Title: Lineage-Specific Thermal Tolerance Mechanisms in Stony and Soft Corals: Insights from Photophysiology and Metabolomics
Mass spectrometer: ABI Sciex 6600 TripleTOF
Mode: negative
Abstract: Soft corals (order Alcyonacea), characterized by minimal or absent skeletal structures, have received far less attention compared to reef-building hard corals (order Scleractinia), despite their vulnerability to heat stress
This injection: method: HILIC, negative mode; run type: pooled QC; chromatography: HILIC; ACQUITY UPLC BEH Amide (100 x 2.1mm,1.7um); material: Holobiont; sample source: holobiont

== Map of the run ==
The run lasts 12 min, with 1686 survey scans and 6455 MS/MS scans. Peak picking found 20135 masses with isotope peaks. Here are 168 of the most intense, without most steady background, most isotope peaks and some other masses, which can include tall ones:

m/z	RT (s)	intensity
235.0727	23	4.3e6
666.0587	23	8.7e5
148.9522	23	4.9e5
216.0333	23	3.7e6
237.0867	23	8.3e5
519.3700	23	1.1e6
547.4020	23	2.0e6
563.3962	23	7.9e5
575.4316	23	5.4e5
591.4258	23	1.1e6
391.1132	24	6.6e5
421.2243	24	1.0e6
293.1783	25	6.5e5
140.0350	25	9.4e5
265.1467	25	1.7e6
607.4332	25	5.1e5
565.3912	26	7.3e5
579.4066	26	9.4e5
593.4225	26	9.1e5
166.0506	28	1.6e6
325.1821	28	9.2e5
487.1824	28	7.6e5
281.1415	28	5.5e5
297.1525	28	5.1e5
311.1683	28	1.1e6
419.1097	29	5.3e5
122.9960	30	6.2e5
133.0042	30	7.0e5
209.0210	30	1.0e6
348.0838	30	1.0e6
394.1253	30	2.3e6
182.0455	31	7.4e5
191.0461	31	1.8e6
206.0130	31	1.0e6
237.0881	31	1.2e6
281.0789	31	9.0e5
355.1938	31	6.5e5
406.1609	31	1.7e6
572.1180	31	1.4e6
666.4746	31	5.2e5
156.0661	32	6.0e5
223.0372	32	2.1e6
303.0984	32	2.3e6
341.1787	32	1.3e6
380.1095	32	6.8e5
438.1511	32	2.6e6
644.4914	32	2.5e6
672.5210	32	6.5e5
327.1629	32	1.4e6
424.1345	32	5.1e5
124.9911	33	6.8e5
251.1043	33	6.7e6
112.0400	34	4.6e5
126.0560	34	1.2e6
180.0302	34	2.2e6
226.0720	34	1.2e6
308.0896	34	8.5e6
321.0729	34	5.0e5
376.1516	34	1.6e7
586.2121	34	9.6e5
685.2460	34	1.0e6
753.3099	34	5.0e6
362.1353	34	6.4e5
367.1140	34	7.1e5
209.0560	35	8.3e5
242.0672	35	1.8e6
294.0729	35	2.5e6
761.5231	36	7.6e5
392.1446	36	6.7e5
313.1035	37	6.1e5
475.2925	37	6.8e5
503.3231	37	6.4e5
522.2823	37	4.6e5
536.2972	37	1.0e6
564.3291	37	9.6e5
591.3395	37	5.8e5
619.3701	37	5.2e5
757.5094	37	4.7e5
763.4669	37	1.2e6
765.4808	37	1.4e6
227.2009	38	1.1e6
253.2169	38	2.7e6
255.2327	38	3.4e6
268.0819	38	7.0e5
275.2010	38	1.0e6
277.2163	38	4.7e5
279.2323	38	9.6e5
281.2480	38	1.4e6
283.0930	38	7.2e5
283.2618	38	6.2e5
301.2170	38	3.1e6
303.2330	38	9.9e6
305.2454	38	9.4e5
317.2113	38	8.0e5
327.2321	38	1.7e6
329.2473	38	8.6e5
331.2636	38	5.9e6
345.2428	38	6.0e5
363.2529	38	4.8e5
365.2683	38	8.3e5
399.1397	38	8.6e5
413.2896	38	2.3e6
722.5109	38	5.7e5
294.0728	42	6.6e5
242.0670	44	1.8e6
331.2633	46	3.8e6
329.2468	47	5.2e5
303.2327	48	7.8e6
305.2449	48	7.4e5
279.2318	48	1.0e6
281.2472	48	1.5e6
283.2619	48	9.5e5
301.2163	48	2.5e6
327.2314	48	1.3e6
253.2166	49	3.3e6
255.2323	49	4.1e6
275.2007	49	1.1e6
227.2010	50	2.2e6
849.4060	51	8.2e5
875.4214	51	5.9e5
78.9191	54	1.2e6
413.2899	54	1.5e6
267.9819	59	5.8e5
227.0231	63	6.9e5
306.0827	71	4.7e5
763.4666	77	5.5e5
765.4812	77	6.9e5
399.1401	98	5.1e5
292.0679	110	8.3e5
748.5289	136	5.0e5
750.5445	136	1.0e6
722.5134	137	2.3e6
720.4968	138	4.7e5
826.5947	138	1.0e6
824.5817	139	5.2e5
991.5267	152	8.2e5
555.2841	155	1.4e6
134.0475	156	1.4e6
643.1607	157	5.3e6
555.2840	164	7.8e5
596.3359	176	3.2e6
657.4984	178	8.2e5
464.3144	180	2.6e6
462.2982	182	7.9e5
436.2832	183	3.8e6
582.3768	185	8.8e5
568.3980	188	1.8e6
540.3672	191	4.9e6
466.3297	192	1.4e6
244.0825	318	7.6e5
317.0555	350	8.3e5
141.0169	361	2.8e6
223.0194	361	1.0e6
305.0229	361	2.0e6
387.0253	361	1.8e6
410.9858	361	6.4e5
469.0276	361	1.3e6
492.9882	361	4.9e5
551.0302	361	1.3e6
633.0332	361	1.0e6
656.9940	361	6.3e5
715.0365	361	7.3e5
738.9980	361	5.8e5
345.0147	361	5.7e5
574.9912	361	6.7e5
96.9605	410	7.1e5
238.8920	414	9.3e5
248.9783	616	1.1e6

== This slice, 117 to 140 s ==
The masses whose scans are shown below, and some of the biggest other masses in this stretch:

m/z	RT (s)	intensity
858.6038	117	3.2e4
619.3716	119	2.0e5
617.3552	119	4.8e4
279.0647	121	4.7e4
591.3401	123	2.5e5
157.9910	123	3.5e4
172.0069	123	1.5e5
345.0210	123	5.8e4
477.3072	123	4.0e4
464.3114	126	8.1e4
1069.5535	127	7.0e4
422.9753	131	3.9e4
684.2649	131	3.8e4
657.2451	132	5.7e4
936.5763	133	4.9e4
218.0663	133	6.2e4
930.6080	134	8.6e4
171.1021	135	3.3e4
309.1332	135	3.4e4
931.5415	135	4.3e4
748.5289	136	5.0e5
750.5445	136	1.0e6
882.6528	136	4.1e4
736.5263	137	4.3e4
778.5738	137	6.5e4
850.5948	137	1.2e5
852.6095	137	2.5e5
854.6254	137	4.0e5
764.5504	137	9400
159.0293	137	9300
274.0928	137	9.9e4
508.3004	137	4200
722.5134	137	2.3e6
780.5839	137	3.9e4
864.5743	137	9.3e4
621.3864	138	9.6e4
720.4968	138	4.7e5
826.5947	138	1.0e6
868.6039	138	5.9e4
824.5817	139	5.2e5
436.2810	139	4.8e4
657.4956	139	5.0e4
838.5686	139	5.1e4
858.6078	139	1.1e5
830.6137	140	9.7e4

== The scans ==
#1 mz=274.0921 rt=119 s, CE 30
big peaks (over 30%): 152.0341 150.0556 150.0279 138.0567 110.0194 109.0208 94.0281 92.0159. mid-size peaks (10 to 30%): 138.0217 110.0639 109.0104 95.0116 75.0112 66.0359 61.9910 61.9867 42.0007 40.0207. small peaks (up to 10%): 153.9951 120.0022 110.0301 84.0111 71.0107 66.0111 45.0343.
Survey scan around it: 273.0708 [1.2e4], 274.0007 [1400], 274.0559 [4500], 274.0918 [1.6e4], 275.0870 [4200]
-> Precursor loses C6H12O6 to 94.0281. Small ions: 66.0359 C4H4N-, 40.0207 C2H2N-.

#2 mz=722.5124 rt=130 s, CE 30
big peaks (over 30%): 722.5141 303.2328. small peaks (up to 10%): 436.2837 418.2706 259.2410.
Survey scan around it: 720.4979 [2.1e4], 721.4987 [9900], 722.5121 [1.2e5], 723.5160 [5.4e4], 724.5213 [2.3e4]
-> Assigned product ions: 436.2837 C21H43NO6P-, 303.2328 C20H31O2-. Likely formula C41H74NO7P ([M-H]-, ion C41H73NO7P-). Likely class: Glycerophospholipids.

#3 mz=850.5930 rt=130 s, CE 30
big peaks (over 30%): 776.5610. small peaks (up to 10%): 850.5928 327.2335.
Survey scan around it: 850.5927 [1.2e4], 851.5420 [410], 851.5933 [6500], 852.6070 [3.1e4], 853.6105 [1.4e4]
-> Composition C48H85NO9P-; not identified further. Likely class: Glycerophospholipids.

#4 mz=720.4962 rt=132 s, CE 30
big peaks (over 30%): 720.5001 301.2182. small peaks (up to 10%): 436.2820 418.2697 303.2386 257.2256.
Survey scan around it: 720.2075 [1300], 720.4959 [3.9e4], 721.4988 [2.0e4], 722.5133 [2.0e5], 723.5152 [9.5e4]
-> Characteristic ions: 301.2182 fatty acyl carboxylate 20:5. Lipid PE O-36:6 (C41H72NO7P, [M-H]-), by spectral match. Class: ether phosphatidylethanolamine.

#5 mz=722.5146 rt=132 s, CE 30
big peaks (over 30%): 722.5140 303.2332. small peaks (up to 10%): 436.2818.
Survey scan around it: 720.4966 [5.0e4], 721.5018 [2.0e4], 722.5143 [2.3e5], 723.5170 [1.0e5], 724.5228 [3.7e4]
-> Fragment formulas: 436.2818 C21H43NO6P-, 303.2332 C20H31O2-. Likely formula C41H74NO7P ([M-H]-, ion C41H73NO7P-). Likely class: Glycerophospholipids.

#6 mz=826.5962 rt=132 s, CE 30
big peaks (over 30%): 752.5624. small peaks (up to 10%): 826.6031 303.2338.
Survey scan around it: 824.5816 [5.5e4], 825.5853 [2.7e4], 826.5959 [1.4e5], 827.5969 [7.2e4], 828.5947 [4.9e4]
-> [M+CH3COO]- of PC O-36:4, C44H82NO7P.

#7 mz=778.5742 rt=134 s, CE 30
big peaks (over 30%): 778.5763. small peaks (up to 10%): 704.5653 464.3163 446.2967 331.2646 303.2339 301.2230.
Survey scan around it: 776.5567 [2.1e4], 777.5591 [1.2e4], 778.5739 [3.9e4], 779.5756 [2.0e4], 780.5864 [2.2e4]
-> Fragments: 464.3163 C23H47NO6P-, 331.2646 C22H35O2-, 303.2339 C20H31O2-. [M-H]- of PE O-40:5, C45H82NO7P.

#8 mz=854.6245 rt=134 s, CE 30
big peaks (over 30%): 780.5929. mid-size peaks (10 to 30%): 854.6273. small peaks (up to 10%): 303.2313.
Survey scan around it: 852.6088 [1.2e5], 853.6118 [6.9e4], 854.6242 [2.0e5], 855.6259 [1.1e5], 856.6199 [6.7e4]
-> Likely formula C46H86NO7P ([M+CH3COO]-, ion C48H89NO9P-). Likely class: Glycerophospholipids.

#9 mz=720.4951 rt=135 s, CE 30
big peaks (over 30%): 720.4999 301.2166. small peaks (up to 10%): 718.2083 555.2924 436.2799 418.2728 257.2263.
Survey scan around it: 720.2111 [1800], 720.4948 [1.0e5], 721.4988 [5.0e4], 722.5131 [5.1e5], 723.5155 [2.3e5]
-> Assigned product ions: 436.2799 C21H43NO6P-, 301.2166 C20H29O2-, 257.2263 C19H29-. A weak lead: PE O-36:6, C41H72NO7P, [M-H]-.

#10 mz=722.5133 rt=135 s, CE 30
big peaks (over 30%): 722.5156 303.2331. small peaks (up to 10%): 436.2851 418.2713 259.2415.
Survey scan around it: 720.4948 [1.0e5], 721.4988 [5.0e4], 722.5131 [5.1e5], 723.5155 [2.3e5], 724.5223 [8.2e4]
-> Assigned product ions: 436.2851 C21H43NO6P-, 303.2331 C20H31O2-. Likely formula C41H74NO7P ([M-H]-, ion C41H73NO7P-). Likely class: Glycerophospholipids.

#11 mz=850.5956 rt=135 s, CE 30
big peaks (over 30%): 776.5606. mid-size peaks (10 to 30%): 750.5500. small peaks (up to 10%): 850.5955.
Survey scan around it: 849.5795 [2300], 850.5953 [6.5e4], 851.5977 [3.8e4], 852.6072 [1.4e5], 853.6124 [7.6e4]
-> Likely the lipid PC O-38:6 (C46H82NO7P, [M+CH3COO]-). This scan alone may not settle the call.

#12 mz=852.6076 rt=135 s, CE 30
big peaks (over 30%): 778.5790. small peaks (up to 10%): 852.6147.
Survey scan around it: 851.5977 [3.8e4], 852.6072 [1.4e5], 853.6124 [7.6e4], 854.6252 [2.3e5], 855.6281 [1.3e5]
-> Likely the lipid PC O-38:6 (C46H82NO7P, [M+CH3COO]-). What was isolated is the M+2 isotope of that ion.

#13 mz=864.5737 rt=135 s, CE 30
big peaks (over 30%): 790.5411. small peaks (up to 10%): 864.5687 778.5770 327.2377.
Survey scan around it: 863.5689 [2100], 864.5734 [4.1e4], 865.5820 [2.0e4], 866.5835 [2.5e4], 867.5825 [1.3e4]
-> Composition C48H83NO10P-; not identified further. Likely class: Glycerophospholipids.

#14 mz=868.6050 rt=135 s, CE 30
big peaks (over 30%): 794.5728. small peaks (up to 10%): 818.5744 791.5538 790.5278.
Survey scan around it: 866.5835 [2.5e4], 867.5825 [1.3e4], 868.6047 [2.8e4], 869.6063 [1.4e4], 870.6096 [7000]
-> Ion formula probably C48H87NO10P-. Likely class: Glycerophospholipids.

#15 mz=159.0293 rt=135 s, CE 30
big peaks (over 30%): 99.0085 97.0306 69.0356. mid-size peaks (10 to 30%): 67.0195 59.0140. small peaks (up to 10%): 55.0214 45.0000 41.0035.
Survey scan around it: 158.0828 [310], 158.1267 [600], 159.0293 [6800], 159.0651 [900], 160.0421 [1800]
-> Assigned ions: 99.0085 C4H3O3-, 97.0306 C5H5O2-, 69.0356 C4H5O-. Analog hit: Citramalic acid | CC(O)(CC(=O)O)C(=O)O | [M-H]- | delta +12.0000 | +C. Likely C6H8O5, observed as [M-H]-. Treat the relationship as a lead only.

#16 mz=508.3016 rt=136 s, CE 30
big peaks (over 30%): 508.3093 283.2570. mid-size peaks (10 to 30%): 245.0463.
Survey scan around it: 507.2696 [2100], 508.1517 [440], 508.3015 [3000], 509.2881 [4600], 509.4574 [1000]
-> Composition C24H47NO8P-; not identified further. Likely class: Glycerophospholipids. This scan alone may not settle the call.

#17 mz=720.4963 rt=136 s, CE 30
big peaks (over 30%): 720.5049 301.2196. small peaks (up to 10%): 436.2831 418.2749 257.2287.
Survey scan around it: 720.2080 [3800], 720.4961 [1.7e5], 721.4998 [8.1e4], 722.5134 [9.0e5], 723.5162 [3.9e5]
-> Characteristic ions: 301.2196 fatty acyl carboxylate 20:5. Lipid PE O-36:6 (C41H72NO7P, [M-H]-), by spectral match.

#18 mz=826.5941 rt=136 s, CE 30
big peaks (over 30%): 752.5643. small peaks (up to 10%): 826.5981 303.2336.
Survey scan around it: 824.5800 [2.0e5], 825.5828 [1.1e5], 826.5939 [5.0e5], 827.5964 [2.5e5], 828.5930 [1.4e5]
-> Composition C46H85NO9P-; not identified further.

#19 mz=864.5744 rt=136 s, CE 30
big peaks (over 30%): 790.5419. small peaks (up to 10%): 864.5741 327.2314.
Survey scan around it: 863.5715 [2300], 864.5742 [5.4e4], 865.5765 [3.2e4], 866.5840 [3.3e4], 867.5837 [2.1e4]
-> Composition C48H83NO10P-; not identified further. Likely class: Glycerophospholipids.

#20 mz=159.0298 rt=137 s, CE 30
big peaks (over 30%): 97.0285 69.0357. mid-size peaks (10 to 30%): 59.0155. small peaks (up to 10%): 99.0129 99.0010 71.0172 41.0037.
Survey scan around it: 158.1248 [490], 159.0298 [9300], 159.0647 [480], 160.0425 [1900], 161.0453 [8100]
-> Fragment formulas: 97.0285 C5H5O2-, 69.0357 C4H5O-, 41.0037 C2HO-. Likely formula C6H8O5 ([M-H]-, ion C6H7O5-).
Ranked candidates for C6H8O5 [M-H]-: 2-(3-hydroxy-5-oxooxolan-2-yl)acetic acid, O=C(O)CC1OC(=O)CC1O 10%; none of these 90%

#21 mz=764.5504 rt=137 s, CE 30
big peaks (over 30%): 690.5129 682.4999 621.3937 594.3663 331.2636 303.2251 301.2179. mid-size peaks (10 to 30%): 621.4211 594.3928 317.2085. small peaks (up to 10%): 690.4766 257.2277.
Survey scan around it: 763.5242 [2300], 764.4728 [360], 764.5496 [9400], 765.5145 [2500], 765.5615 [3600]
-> Ion formula probably C40H79NO10P-. This scan alone may not settle the call.

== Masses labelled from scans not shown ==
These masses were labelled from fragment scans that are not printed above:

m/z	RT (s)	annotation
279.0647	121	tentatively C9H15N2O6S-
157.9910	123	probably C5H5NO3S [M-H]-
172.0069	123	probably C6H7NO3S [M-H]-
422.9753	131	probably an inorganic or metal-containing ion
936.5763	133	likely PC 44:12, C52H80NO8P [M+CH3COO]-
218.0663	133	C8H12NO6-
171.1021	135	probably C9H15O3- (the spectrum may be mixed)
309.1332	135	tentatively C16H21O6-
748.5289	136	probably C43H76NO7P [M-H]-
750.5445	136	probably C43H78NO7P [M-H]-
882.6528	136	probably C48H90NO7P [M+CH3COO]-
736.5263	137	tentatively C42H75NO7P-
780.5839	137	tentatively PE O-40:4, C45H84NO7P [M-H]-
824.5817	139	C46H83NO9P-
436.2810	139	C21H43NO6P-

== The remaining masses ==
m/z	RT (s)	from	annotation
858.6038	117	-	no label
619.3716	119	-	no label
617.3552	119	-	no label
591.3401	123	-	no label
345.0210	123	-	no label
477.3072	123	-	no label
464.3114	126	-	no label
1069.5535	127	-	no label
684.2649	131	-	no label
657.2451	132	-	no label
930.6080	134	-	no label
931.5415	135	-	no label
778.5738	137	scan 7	PE O-40:5, C45H82NO7P [M-H]-
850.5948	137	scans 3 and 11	likely PC O-38:6, C46H82NO7P [M+CH3COO]-
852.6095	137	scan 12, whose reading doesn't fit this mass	no label
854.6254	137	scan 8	probably C46H86NO7P [M+CH3COO]-
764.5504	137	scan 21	tentatively C40H79NO10P-
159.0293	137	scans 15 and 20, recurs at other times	probably C6H8O5 [M-H]- (perhaps background, or a peak's tail)
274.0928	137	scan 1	no label
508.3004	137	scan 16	probably C24H47NO8P-
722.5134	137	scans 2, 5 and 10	probably C41H74NO7P [M-H]-
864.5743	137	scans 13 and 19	C48H83NO10P-
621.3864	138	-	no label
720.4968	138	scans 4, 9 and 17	putatively PE O-36:6, C41H72NO7P [M-H]-
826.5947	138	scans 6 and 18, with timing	PC O-36:4, C44H82NO7P [M+CH3COO]-, though it may just be [M+HCOO]- of the molecule that gives 780.5839 (tentatively PE O-40:4)
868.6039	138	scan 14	tentatively C48H87NO10P-
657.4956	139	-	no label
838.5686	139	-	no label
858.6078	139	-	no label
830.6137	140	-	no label